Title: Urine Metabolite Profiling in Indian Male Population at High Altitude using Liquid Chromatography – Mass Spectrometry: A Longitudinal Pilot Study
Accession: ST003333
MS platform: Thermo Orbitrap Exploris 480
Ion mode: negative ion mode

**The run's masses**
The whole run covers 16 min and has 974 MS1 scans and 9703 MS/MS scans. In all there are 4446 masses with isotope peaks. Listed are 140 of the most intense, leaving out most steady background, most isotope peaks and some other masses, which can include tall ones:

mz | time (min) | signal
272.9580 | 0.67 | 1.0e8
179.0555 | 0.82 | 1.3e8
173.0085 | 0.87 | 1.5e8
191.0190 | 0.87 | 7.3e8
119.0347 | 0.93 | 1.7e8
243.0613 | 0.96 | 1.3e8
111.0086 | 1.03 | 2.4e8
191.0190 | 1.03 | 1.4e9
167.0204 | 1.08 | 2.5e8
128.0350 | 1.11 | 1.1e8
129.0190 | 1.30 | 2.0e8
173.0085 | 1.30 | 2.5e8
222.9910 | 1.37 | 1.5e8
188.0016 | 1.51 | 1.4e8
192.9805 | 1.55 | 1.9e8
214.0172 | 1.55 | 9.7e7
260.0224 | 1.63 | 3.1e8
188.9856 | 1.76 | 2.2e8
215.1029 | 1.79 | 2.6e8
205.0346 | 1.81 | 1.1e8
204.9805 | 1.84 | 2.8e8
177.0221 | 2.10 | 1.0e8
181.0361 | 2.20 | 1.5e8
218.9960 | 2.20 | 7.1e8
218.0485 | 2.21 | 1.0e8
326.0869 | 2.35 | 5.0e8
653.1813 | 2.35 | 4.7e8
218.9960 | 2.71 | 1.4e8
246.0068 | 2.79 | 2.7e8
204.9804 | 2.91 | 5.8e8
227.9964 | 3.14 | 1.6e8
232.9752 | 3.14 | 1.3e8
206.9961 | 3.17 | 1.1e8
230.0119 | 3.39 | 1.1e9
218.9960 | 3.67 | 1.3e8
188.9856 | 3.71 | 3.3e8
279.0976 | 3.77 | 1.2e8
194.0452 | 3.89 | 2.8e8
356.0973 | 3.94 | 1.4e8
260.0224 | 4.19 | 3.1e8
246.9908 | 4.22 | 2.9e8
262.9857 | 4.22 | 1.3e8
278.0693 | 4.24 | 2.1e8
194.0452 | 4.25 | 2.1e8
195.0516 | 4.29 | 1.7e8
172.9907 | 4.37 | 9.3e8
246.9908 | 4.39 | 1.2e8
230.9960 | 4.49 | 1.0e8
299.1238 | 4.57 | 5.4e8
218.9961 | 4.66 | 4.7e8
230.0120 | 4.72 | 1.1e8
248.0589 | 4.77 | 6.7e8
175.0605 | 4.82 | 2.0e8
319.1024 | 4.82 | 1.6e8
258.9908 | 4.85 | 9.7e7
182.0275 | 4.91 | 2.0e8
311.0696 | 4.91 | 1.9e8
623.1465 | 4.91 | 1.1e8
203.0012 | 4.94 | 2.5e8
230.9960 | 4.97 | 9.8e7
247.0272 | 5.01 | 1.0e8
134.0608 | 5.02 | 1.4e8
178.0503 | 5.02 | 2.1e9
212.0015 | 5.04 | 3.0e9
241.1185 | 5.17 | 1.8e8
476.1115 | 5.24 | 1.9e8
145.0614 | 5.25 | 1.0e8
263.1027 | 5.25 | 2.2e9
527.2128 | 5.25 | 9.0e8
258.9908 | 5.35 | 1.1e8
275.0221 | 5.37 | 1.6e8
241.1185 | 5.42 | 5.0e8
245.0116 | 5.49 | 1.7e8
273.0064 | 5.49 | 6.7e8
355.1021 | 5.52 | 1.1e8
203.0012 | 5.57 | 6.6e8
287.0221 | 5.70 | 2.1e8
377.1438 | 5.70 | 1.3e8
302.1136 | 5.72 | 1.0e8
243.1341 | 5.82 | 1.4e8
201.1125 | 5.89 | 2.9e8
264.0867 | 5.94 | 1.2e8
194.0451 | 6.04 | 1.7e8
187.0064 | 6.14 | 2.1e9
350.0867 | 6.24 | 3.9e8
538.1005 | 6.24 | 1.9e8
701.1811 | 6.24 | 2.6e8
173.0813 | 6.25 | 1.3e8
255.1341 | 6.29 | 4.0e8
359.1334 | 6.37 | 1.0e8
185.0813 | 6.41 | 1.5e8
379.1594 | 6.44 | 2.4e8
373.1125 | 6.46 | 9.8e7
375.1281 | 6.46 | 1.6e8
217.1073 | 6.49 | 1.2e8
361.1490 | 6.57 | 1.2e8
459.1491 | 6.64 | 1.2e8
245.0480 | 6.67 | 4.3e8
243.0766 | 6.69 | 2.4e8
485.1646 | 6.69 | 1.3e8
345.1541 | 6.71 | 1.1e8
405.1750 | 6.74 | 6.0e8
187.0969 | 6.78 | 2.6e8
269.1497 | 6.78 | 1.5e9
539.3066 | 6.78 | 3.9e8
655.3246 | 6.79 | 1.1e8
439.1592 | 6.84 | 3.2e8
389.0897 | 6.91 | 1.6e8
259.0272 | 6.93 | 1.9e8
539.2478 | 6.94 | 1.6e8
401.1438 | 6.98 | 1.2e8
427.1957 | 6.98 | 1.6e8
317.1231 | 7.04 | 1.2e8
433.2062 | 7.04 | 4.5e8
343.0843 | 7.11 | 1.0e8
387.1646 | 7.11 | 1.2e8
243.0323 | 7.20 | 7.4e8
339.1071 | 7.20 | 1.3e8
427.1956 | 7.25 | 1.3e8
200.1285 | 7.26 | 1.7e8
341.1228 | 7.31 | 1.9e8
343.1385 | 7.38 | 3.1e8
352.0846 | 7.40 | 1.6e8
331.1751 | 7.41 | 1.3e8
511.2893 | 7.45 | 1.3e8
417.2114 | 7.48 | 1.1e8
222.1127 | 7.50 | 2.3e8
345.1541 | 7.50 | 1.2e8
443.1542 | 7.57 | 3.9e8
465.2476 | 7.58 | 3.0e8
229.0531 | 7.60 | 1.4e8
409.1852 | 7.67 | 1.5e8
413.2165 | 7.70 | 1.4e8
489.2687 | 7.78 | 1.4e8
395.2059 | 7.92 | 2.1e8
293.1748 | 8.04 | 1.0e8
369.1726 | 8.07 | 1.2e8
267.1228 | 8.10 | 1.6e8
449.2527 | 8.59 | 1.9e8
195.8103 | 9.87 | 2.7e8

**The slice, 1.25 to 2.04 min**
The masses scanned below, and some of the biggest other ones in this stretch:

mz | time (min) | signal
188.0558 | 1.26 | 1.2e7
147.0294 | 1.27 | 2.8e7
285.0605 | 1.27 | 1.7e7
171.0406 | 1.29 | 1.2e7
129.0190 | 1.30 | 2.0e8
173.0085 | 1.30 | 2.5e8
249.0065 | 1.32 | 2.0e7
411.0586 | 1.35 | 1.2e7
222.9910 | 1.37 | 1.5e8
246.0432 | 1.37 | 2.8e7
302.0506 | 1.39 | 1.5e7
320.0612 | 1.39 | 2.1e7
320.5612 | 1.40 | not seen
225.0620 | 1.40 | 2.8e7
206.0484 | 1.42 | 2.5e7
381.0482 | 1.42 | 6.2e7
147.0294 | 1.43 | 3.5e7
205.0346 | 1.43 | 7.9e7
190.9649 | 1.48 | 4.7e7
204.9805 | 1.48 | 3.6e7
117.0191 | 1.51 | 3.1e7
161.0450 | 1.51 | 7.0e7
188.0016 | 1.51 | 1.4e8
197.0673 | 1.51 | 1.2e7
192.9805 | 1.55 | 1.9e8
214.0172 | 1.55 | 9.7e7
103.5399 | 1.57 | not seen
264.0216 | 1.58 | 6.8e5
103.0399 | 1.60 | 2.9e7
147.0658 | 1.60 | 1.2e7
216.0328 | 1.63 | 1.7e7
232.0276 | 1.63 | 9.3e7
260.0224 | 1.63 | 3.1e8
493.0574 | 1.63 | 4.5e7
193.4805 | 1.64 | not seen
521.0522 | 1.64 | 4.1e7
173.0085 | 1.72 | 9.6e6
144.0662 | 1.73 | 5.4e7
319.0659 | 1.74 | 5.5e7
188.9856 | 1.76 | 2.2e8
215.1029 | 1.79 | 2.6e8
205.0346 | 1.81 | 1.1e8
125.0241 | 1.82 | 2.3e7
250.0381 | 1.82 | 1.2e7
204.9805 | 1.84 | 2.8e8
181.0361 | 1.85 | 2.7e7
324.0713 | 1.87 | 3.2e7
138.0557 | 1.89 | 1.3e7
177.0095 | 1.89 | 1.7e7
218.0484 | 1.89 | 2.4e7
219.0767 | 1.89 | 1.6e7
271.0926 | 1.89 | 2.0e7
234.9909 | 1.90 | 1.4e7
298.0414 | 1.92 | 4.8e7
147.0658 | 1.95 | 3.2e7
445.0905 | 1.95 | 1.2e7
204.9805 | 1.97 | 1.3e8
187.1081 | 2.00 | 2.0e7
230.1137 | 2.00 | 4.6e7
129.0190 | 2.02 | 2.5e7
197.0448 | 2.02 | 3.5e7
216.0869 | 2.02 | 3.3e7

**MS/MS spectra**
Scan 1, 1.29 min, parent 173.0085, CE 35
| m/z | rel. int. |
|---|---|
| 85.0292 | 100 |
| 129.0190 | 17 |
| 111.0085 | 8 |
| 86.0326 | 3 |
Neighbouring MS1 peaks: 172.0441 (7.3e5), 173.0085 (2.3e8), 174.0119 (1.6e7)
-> [M-H]- of C6H6O6, probably Aconitic acid, O=C(O)C=C(CC(=O)O)C(=O)O. Class: Carboxylic acids and derivatives.
Ranked candidates for C6H6O6 [M-H]-: Aconitic acid, O=C(O)C=C(CC(=O)O)C(=O)O, p=88% | other, p=12%
Peaks: 129.0190 = C5H5O4- | 111.0085 = C5H3O3- | 85.0292 = C4H5O2-

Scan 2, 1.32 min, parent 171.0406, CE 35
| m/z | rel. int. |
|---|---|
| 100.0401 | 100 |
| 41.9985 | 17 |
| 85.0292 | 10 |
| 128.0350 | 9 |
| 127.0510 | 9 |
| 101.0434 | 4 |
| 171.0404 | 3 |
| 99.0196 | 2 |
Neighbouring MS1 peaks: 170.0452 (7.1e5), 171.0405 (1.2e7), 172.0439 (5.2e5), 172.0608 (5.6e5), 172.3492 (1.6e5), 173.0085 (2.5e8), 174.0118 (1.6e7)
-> Tentatively hydantoin-5-propionic acid, O=C(O)CCC1NC(=O)NC1=O (C6H8N2O4, [M-H]-).
Ranked candidates for C6H8N2O4 [M-H]-: hydantoin-5-propionic acid, O=C(O)CCC1NC(=O)NC1=O, p=66% | 2-(4-methyl-2,5-dioxoimidazolidin-4-yl)acetic acid, CC1(CC(=O)O)NC(=O)NC1=O, p=4% | other, p=30%
Peaks: 171.0404 = C6H7N2O4- precursor | 128.0350 = C5H6NO3- | 127.0510 = C5H7N2O2- | 100.0401 = C4H6NO2- | 85.0292 = C4H5O2- | 41.9985 = CNO-

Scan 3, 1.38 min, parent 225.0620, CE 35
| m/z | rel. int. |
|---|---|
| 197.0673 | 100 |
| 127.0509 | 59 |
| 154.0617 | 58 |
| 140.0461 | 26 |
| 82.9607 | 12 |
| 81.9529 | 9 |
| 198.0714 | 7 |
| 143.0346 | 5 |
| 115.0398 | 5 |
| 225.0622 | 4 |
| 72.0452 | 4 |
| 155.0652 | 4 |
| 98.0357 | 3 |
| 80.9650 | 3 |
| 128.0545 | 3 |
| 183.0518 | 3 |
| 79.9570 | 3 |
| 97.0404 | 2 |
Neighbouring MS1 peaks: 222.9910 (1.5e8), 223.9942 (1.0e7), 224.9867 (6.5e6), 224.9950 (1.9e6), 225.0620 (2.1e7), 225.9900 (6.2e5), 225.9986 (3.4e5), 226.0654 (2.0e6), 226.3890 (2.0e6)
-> [M-H]- of C8H10N4O4, probably 5-Acetylamino-6-formylamino-3-methyluracil, CC(=O)Nc1c(NC=O)[nH]c(=O)n(C)c1=O. Class: Organonitrogen compounds.
Ranked candidates for C8H10N4O4 [M-H]-: 5-Acetylamino-6-formylamino-3-methyluracil, CC(=O)Nc1c(NC=O)[nH]c(=O)n(C)c1=O, p=76% | other, p=24%
Peaks: 225.0622 = C8H9N4O4- precursor | 197.0673 = C7H9N4O3- | 154.0617 = C6H8N3O2- | 143.0346 = C6H7O4- | 140.0461 = C5H6N3O2- | 127.0509 = C5H7N2O2- | 115.0398 = C5H7O3- | 72.0452 = C3H6NO-

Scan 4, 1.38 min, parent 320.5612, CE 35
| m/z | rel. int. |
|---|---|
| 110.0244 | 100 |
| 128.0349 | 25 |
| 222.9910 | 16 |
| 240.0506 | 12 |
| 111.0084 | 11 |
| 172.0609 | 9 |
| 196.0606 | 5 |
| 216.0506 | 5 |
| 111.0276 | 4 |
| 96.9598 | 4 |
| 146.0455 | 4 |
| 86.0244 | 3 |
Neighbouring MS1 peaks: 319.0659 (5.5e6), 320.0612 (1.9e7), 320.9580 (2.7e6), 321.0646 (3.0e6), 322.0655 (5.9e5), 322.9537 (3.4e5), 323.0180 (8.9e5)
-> Low-mass fragments fit 111.0084 C5H3O3-, 110.0244 C5H4NO2-. Formula: undetermined. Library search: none.

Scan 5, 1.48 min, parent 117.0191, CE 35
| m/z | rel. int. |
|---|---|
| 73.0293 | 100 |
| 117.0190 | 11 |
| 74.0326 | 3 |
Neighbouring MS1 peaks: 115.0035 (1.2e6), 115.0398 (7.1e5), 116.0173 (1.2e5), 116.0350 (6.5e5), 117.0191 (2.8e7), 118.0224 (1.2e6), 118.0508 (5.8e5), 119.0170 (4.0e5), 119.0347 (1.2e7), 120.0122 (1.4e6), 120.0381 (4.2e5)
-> [M-H]- of C4H6O4, probably Succinic acid, O=C(O)CCC(=O)O.
Ranked candidates for C4H6O4 [M-H]-: Succinic acid, O=C(O)CCC(=O)O, p=73% | other, p=27%
Peaks: 117.0190 = C4H5O4- precursor | 73.0293 = C3H5O2-

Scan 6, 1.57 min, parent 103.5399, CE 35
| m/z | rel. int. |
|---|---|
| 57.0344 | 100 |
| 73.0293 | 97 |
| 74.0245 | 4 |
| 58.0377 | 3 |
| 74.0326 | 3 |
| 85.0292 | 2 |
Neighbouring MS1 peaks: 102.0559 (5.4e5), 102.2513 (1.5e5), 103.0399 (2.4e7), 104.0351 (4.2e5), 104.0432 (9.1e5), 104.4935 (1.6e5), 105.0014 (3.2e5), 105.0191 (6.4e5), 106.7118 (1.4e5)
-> Formula: undetermined. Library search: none.

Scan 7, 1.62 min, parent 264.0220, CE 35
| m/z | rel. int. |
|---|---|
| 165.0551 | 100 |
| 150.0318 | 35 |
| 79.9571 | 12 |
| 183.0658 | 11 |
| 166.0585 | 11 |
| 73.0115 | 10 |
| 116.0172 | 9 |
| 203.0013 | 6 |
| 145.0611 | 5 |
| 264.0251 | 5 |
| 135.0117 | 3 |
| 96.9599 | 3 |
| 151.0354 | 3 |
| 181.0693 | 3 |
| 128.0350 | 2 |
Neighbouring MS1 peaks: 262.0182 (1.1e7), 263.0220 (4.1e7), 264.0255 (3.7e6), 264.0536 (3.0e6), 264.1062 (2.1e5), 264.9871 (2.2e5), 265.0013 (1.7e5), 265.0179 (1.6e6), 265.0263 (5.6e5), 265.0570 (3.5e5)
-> Formula: undetermined. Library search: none. The spectrum may be mixed.

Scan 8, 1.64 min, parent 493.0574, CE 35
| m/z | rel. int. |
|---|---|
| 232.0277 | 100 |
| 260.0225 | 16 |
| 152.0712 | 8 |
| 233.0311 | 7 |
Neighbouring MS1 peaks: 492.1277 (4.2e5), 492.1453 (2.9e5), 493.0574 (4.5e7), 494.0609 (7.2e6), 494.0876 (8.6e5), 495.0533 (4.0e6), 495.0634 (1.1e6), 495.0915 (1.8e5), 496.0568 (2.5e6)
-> Tentative formulas, best first: C17H21N2O11S2- 0.89. Top candidate: [M-H]- of C17H22N2O11S2. If C17H21N2O11S2-: fragment formulas: 260.0225 C9H10NO6S-, 232.0277 C8H10NO5S-, 152.0712 C8H10NO2-. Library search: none.

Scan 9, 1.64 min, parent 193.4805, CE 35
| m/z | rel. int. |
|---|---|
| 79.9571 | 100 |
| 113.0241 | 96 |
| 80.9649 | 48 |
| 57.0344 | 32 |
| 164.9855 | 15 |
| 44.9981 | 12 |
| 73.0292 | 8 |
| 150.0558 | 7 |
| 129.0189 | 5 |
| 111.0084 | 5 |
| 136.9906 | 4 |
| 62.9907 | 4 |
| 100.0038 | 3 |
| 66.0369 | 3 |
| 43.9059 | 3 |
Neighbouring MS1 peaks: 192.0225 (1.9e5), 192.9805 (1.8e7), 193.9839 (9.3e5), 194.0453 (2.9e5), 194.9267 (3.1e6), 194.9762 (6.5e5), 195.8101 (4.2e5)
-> Formula: undetermined. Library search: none.

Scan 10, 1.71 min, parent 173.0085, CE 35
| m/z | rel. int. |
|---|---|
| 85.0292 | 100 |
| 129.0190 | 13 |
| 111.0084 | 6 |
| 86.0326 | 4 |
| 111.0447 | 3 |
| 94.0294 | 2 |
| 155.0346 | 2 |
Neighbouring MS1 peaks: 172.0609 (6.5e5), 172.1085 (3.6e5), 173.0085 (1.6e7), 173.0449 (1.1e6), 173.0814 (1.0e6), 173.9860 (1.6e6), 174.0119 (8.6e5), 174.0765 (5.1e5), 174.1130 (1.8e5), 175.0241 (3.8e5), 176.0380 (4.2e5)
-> [M-H]- of C6H6O6, probably Aconitic acid, O=C(O)C=C(CC(=O)O)C(=O)O. Class: Carboxylic acids and derivatives.
Ranked candidates for C6H6O6 [M-H]-: Aconitic acid, O=C(O)C=C(CC(=O)O)C(=O)O, p=87% | other, p=13%
Peaks: 129.0190 = C5H5O4- | 111.0084 = C5H3O3- | 85.0292 = C4H5O2-

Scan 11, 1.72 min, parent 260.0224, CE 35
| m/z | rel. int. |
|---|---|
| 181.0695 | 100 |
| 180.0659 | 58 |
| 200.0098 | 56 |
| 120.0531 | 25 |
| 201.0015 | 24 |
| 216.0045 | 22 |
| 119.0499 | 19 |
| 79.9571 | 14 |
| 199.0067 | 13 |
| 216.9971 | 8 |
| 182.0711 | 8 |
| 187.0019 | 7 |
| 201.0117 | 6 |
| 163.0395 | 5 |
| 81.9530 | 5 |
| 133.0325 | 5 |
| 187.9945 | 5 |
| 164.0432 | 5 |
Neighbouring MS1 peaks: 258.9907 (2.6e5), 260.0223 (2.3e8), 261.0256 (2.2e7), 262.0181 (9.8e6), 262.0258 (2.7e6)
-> The ion is C9H10NO6S-. Much of the strong signal is not assigned to this ion.

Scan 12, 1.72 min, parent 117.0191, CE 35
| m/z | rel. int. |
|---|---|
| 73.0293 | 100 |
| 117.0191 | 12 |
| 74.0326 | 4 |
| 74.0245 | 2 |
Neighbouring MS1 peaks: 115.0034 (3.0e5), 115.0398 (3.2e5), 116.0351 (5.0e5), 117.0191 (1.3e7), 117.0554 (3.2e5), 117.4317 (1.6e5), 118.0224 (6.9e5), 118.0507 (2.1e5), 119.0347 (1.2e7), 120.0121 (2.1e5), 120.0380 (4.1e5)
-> [M-H]- of C4H6O4, probably Succinic acid, O=C(O)CCC(=O)O.
Ranked candidates for C4H6O4 [M-H]-: Succinic acid, O=C(O)CCC(=O)O, p=73% | other, p=27%
Peaks: 117.0191 = C4H5O4- precursor | 73.0293 = C3H5O2-

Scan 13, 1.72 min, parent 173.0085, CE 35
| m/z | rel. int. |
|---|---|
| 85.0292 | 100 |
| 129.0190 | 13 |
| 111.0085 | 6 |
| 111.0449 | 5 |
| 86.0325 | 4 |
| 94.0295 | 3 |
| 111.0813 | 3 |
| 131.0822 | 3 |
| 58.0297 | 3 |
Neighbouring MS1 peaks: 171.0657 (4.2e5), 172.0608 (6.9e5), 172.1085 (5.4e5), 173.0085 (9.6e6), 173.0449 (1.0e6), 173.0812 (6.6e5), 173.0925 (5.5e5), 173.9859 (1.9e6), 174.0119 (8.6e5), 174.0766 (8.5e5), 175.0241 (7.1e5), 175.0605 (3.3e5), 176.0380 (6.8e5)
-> [M-H]- of C6H6O6, probably Aconitic acid, O=C(O)C=C(CC(=O)O)C(=O)O. Class: Carboxylic acids and derivatives.
Ranked candidates for C6H6O6 [M-H]-: Aconitic acid, O=C(O)C=C(CC(=O)O)C(=O)O, p=86% | other, p=14%
Peaks: 129.0190 = C5H5O4- | 111.0085 = C5H3O3- | 85.0292 = C4H5O2-

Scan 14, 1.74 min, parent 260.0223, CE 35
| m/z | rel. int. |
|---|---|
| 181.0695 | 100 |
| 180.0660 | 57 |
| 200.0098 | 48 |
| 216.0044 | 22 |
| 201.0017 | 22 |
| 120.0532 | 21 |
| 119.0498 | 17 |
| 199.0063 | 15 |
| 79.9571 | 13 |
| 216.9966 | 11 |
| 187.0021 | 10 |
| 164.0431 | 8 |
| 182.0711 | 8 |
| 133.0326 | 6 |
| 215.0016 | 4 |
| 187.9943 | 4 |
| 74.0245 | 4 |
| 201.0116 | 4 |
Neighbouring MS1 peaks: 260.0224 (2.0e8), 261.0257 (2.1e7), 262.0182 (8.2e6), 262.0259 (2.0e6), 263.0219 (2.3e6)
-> The ion is C9H10NO6S-. Much of the strong signal is not assigned to this ion.

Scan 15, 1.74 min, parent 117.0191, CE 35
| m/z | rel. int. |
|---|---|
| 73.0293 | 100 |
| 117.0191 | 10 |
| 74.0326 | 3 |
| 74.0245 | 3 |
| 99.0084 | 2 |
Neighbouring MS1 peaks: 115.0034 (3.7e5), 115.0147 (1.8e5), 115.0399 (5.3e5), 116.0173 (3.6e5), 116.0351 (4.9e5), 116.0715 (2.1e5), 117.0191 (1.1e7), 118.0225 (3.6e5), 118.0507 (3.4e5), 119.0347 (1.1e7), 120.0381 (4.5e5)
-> [M-H]- of C4H6O4, probably Succinic acid, O=C(O)CCC(=O)O.
Ranked candidates for C4H6O4 [M-H]-: Succinic acid, O=C(O)CCC(=O)O, p=73% | other, p=27%
Peaks: 117.0191 = C4H5O4- precursor | 73.0293 = C3H5O2-

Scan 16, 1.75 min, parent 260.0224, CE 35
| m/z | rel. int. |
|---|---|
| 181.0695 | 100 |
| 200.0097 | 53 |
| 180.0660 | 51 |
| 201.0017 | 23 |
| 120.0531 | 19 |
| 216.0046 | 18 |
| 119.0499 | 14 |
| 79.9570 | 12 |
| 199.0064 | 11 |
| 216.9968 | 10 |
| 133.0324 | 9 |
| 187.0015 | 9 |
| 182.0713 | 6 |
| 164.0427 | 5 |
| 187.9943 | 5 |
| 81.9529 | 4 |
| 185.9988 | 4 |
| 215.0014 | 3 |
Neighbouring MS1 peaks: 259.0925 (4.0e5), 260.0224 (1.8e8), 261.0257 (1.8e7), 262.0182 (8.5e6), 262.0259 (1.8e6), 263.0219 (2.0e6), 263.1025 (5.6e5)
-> The ion is C9H10NO6S-. Much of the strong signal is not assigned to this ion.

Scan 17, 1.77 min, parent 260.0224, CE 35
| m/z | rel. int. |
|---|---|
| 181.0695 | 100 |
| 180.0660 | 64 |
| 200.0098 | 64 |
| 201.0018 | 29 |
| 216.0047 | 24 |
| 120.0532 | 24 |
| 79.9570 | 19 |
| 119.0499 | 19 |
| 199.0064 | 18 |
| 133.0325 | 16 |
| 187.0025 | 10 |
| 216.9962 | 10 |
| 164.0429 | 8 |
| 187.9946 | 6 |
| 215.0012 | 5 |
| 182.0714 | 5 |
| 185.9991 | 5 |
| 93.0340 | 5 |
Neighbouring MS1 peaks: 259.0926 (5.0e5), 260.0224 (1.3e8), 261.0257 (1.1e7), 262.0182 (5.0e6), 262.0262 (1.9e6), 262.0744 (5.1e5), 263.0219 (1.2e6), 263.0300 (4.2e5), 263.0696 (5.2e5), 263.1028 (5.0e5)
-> The ion is C9H10NO6S-. Much of the strong signal is not assigned to this ion.

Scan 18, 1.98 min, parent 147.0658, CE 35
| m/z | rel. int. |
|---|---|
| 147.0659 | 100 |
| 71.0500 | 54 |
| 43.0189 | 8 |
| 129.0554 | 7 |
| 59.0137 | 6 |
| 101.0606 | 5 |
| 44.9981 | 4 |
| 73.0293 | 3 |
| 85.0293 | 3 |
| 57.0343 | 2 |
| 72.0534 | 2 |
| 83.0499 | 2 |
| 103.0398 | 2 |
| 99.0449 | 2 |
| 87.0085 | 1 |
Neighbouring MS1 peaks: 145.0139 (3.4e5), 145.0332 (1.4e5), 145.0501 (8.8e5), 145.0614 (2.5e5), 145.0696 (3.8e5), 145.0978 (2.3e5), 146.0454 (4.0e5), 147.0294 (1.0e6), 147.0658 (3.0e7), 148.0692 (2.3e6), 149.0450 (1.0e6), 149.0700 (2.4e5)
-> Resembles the [M-H]- spectrum of 2-hydroxyhexanedioic acid (O=C(O)CCCC(O)C(=O)O, m/z 161.0455); the precursor differs by +H2 -O. Formula C6H12O4, [M-H]-. The link is tentative.
Peaks: 147.0659 = C6H11O4- precursor | 129.0554 = C6H9O3- | 101.0606 = C5H9O2- | 99.0449 = C5H7O2- | 71.0500 = C4H7O- | 59.0137 = C2H3O2- | 44.9981 = CHO2- | 43.0189 = C2H3O-

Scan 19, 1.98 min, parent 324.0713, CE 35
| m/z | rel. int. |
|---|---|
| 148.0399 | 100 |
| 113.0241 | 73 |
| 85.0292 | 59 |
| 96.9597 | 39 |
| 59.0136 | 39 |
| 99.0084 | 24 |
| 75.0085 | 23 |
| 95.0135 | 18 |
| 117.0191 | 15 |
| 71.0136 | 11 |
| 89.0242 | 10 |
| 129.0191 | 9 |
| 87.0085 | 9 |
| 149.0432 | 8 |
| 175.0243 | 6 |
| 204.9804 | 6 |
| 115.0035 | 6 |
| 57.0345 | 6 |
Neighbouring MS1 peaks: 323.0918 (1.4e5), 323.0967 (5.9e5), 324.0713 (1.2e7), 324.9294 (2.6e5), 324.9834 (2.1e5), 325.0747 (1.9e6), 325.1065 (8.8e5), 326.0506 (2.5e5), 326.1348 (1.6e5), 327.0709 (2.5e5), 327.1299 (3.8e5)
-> Likely formula C14H15NO8 ([M-H]-, ion C14H14NO8-). Class: Organooxygen compounds.
Peaks: 175.0243 = C6H7O6- | 148.0399 = C8H6NO2- | 129.0191 = C5H5O4- | 117.0191 = C4H5O4- | 115.0035 = C4H3O4- | 113.0241 = C5H5O3- | 99.0084 = C4H3O3- | 95.0135 = C5H3O2- | 89.0242 = C3H5O3- | 87.0085 = C3H3O3- | 85.0292 = C4H5O2- | 75.0085 = C2H3O3- | 71.0136 = C3H3O2- | 59.0136 = C2H3O2- | 57.0345 = C3H5O-

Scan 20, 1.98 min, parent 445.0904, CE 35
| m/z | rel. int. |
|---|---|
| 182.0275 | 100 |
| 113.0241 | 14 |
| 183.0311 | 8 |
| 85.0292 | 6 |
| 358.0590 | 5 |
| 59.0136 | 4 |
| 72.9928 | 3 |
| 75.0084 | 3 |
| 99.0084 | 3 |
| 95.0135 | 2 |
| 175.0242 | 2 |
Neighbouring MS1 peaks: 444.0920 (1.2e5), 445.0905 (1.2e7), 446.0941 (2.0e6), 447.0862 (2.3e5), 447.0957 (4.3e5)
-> Likely formula C17H22N2O10S ([M-H]-, ion C17H21N2O10S-). Class: Carboxylic acids and derivatives.
Peaks: 358.0590 = C14H16NO8S- | 182.0275 = C8H8NO2S- | 113.0241 = C5H5O3- | 85.0292 = C4H5O2- | 59.0136 = C2H3O2-

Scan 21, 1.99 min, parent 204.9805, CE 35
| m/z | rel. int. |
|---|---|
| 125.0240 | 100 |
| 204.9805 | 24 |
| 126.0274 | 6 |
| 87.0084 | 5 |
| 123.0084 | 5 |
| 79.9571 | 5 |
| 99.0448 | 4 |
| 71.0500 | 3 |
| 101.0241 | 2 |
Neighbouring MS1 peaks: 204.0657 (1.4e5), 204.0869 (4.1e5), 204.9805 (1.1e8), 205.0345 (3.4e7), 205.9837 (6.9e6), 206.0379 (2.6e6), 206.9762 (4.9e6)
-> Likely formula C6H6O6S ([M-H]-, ion C6H5O6S-). Class: Organic sulfuric acids and derivatives.
Ranked candidates for C6H6O6S [M-H]-: Pyrogallol-2-O-sulfate, O=S(=O)(O)Oc1c(O)cccc1O, p=6% | 4-hydroxycatechol sulfate, O=S(=O)(O)Oc1cc(O)ccc1O, p=6% | Pyrogallol-1-O-sulphate, O=S(=O)(O)Oc1cccc(O)c1O, p=4% | (3,4-dihydroxyphenyl) hydrogen sulfate, O=S(=O)(O)Oc1ccc(O)c(O)c1 (in silico), p=4% | other, p=80%
Peaks: 204.9805 = C6H5O6S- precursor | 125.0240 = C6H5O3- | 87.0084 = C3H3O3-

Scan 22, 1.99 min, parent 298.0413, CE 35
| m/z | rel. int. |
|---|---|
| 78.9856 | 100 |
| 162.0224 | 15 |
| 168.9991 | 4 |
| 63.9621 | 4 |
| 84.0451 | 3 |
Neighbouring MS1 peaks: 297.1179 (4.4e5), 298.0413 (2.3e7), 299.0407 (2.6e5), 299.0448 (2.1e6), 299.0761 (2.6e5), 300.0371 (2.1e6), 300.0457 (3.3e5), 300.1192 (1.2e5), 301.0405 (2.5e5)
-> Likely formula C9H17NO6S2 ([M-H]-, ion C9H16NO6S2-). Class: Carboxylic acids and derivatives.
Ranked candidates for C9H17NO6S2 [M-H]-: CC(=O)NC(CSCCC(O)S(C)(=O)=O)C(=O)O (in silico), p=13% | other, p=87%
Peaks: 168.9991 = C4H9O3S2- | 162.0224 = C5H8NO3S- | 78.9856 = CH3O2S-

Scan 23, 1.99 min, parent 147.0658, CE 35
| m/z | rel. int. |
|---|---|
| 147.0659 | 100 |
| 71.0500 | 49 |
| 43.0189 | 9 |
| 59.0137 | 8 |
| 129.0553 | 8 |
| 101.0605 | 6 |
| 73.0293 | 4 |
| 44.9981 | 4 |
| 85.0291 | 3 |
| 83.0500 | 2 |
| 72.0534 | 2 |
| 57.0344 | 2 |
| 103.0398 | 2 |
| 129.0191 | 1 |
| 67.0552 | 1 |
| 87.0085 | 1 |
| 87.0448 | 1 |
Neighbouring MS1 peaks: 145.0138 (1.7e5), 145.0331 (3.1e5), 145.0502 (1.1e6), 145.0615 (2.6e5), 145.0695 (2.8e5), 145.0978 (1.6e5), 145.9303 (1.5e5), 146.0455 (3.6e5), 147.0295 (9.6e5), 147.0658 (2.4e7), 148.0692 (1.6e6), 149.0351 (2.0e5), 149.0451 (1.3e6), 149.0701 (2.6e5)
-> The ion is C6H11O4-.
Peaks: 147.0659 = C6H11O4- precursor | 129.0553 = C6H9O3- | 101.0605 = C5H9O2- | 85.0291 = C4H5O2- | 83.0500 = C5H7O- | 73.0293 = C3H5O2- | 71.0500 = C4H7O- | 59.0137 = C2H3O2- | 57.0344 = C3H5O- | 44.9981 = CHO2- | 43.0189 = C2H3O-

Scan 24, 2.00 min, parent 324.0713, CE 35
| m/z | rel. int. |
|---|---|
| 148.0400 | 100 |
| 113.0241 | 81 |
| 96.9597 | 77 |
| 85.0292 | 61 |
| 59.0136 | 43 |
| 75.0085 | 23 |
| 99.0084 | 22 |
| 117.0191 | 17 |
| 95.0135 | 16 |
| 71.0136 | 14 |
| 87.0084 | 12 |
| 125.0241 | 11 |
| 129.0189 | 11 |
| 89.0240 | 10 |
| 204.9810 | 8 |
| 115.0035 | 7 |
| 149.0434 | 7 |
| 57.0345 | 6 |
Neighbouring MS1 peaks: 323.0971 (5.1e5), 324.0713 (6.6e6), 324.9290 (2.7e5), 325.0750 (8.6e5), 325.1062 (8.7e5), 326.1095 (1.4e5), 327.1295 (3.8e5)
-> Likely formula C14H15NO8 ([M-H]-, ion C14H14NO8-). Class: Organooxygen compounds.
Peaks: 148.0400 = C8H6NO2- | 129.0189 = C5H5O4- | 125.0241 = C6H5O3- | 117.0191 = C4H5O4- | 115.0035 = C4H3O4- | 113.0241 = C5H5O3- | 99.0084 = C4H3O3- | 95.0135 = C5H3O2- | 89.0240 = C3H5O3- | 87.0084 = C3H3O3- | 85.0292 = C4H5O2- | 75.0085 = C2H3O3- | 71.0136 = C3H3O2- | 59.0136 = C2H3O2- | 57.0345 = C3H5O-

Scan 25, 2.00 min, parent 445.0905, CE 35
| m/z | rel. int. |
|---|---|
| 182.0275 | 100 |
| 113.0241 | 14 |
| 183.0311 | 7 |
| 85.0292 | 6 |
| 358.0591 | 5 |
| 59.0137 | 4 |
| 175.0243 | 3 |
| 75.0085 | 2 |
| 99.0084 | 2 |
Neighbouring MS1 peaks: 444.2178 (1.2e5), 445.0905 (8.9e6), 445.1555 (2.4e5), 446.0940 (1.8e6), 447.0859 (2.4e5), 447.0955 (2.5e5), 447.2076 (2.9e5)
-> Likely formula C17H22N2O10S ([M-H]-, ion C17H21N2O10S-). Class: Carboxylic acids and derivatives.
Peaks: 358.0591 = C14H16NO8S- | 182.0275 = C8H8NO2S- | 113.0241 = C5H5O3- | 85.0292 = C4H5O2-

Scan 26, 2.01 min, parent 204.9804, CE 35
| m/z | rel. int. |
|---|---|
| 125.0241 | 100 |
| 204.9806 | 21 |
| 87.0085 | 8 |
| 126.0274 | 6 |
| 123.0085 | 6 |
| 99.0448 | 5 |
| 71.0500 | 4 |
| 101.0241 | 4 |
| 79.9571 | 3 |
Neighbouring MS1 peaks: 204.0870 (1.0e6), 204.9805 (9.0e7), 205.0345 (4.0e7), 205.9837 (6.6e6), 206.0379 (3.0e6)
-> Likely formula C6H6O6S ([M-H]-, ion C6H5O6S-). Class: Organic sulfuric acids and derivatives.
Ranked candidates for C6H6O6S [M-H]-: Pyrogallol-2-O-sulfate, O=S(=O)(O)Oc1c(O)cccc1O, p=6% | 4-hydroxycatechol sulfate, O=S(=O)(O)Oc1cc(O)ccc1O, p=6% | Pyrogallol-1-O-sulphate, O=S(=O)(O)Oc1cccc(O)c1O, p=4% | (3,4-dihydroxyphenyl) hydrogen sulfate, O=S(=O)(O)Oc1ccc(O)c(O)c1 (in silico), p=4% | other, p=80%
Peaks: 204.9806 = C6H5O6S- precursor | 125.0241 = C6H5O3- | 87.0085 = C3H3O3-

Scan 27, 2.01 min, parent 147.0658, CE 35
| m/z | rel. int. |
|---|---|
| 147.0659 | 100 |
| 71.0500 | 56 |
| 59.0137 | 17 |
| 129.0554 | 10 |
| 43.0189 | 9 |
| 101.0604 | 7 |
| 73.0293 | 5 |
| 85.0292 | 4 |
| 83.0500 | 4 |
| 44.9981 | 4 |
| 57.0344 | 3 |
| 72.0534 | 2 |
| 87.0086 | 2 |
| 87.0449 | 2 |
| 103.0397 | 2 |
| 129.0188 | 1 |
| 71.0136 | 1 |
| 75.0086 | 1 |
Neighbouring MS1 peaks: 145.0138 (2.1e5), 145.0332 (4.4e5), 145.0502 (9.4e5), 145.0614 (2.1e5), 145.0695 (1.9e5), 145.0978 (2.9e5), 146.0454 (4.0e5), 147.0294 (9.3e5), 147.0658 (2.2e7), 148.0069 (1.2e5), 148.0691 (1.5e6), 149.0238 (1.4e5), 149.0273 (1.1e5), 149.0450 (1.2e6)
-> The ion is C6H11O4-.
Peaks: 147.0659 = C6H11O4- precursor | 129.0554 = C6H9O3- | 101.0604 = C5H9O2- | 85.0292 = C4H5O2- | 83.0500 = C5H7O- | 73.0293 = C3H5O2- | 71.0500 = C4H7O- | 59.0137 = C2H3O2- | 57.0344 = C3H5O- | 44.9981 = CHO2- | 43.0189 = C2H3O-

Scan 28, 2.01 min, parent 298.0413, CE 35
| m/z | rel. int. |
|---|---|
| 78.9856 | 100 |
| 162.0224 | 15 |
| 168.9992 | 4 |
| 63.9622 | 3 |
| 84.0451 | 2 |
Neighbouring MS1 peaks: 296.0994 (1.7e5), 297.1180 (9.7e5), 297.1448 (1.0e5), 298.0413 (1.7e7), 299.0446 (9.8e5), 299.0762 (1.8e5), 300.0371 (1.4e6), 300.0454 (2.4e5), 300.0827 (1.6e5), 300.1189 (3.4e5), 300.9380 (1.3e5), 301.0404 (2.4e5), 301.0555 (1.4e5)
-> Likely formula C9H17NO6S2 ([M-H]-, ion C9H16NO6S2-). Class: Carboxylic acids and derivatives.
Ranked candidates for C9H17NO6S2 [M-H]-: CC(=O)NC(CSCCC(O)S(C)(=O)=O)C(=O)O (in silico), p=13% | other, p=87%
Peaks: 168.9992 = C4H9O3S2- | 162.0224 = C5H8NO3S- | 78.9856 = CH3O2S-

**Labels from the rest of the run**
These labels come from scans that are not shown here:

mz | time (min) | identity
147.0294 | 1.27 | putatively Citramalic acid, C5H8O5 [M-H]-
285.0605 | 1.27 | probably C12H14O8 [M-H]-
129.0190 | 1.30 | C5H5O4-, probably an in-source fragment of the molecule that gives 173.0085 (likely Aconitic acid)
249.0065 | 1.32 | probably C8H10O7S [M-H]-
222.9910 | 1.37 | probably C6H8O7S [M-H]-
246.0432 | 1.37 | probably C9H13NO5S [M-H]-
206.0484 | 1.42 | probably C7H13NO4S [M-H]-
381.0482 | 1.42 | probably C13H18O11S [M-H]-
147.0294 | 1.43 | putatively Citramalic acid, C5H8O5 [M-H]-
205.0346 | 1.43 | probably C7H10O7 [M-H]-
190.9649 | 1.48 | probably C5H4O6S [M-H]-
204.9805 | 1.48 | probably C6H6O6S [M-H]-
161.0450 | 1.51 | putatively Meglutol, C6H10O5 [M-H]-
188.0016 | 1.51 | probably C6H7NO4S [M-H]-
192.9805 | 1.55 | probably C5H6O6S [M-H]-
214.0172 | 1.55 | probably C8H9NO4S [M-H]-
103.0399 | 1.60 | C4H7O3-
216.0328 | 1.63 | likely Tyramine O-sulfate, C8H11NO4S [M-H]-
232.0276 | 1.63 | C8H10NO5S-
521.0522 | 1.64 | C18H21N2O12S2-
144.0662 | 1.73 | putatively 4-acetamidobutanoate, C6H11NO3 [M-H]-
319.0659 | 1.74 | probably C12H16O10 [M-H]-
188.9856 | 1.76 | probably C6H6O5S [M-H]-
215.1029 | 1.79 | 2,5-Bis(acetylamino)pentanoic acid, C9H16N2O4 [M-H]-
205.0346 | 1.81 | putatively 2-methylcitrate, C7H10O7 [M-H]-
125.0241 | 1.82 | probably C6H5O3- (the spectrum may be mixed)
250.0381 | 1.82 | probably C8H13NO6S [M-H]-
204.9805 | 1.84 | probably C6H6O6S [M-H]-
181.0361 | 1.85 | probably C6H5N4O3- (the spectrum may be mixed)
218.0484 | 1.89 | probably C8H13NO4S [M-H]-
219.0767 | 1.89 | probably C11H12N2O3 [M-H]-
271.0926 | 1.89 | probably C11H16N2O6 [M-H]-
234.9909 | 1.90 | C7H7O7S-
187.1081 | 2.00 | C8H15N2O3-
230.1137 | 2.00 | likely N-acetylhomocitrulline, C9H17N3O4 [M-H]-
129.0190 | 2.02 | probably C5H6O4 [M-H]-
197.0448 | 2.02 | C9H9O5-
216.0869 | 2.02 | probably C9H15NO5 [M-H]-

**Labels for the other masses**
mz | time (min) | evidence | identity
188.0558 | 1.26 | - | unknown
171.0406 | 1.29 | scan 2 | tentatively hydantoin-5-propionic acid, C6H8N2O4 [M-H]-
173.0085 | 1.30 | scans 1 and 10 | likely Aconitic acid, C6H6O6 [M-H]-
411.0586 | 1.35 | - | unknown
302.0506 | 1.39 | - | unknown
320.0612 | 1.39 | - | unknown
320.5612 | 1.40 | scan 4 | unknown
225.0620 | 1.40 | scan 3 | likely 5-Acetylamino-6-formylamino-3-methyluracil, C8H10N4O4 [M-H]-
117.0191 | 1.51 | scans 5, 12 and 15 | likely Succinic acid, C4H6O4 [M-H]-
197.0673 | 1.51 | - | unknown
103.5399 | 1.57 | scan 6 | unknown
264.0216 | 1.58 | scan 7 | unknown
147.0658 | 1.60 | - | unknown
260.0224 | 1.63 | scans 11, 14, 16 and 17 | probably C9H10NO6S- (the spectrum may be mixed)
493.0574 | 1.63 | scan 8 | unknown
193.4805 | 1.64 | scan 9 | unknown
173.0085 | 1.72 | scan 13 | likely Aconitic acid, C6H6O6 [M-H]-
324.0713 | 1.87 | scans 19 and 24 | probably C14H15NO8 [M-H]-
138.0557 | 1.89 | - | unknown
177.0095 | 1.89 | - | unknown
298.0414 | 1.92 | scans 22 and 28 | probably C9H17NO6S2 [M-H]-
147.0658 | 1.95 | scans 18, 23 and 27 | probably C6H12O4 [M-H]-
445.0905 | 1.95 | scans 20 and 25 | probably C17H22N2O10S [M-H]-
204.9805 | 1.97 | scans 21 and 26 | probably C6H6O6S [M-H]-

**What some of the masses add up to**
- At 1.30 min, 2 masses probably come from one molecule, likely Aconitic acid (C6H6O6): 173.0085 [M-H]- and 129.0190 fragment.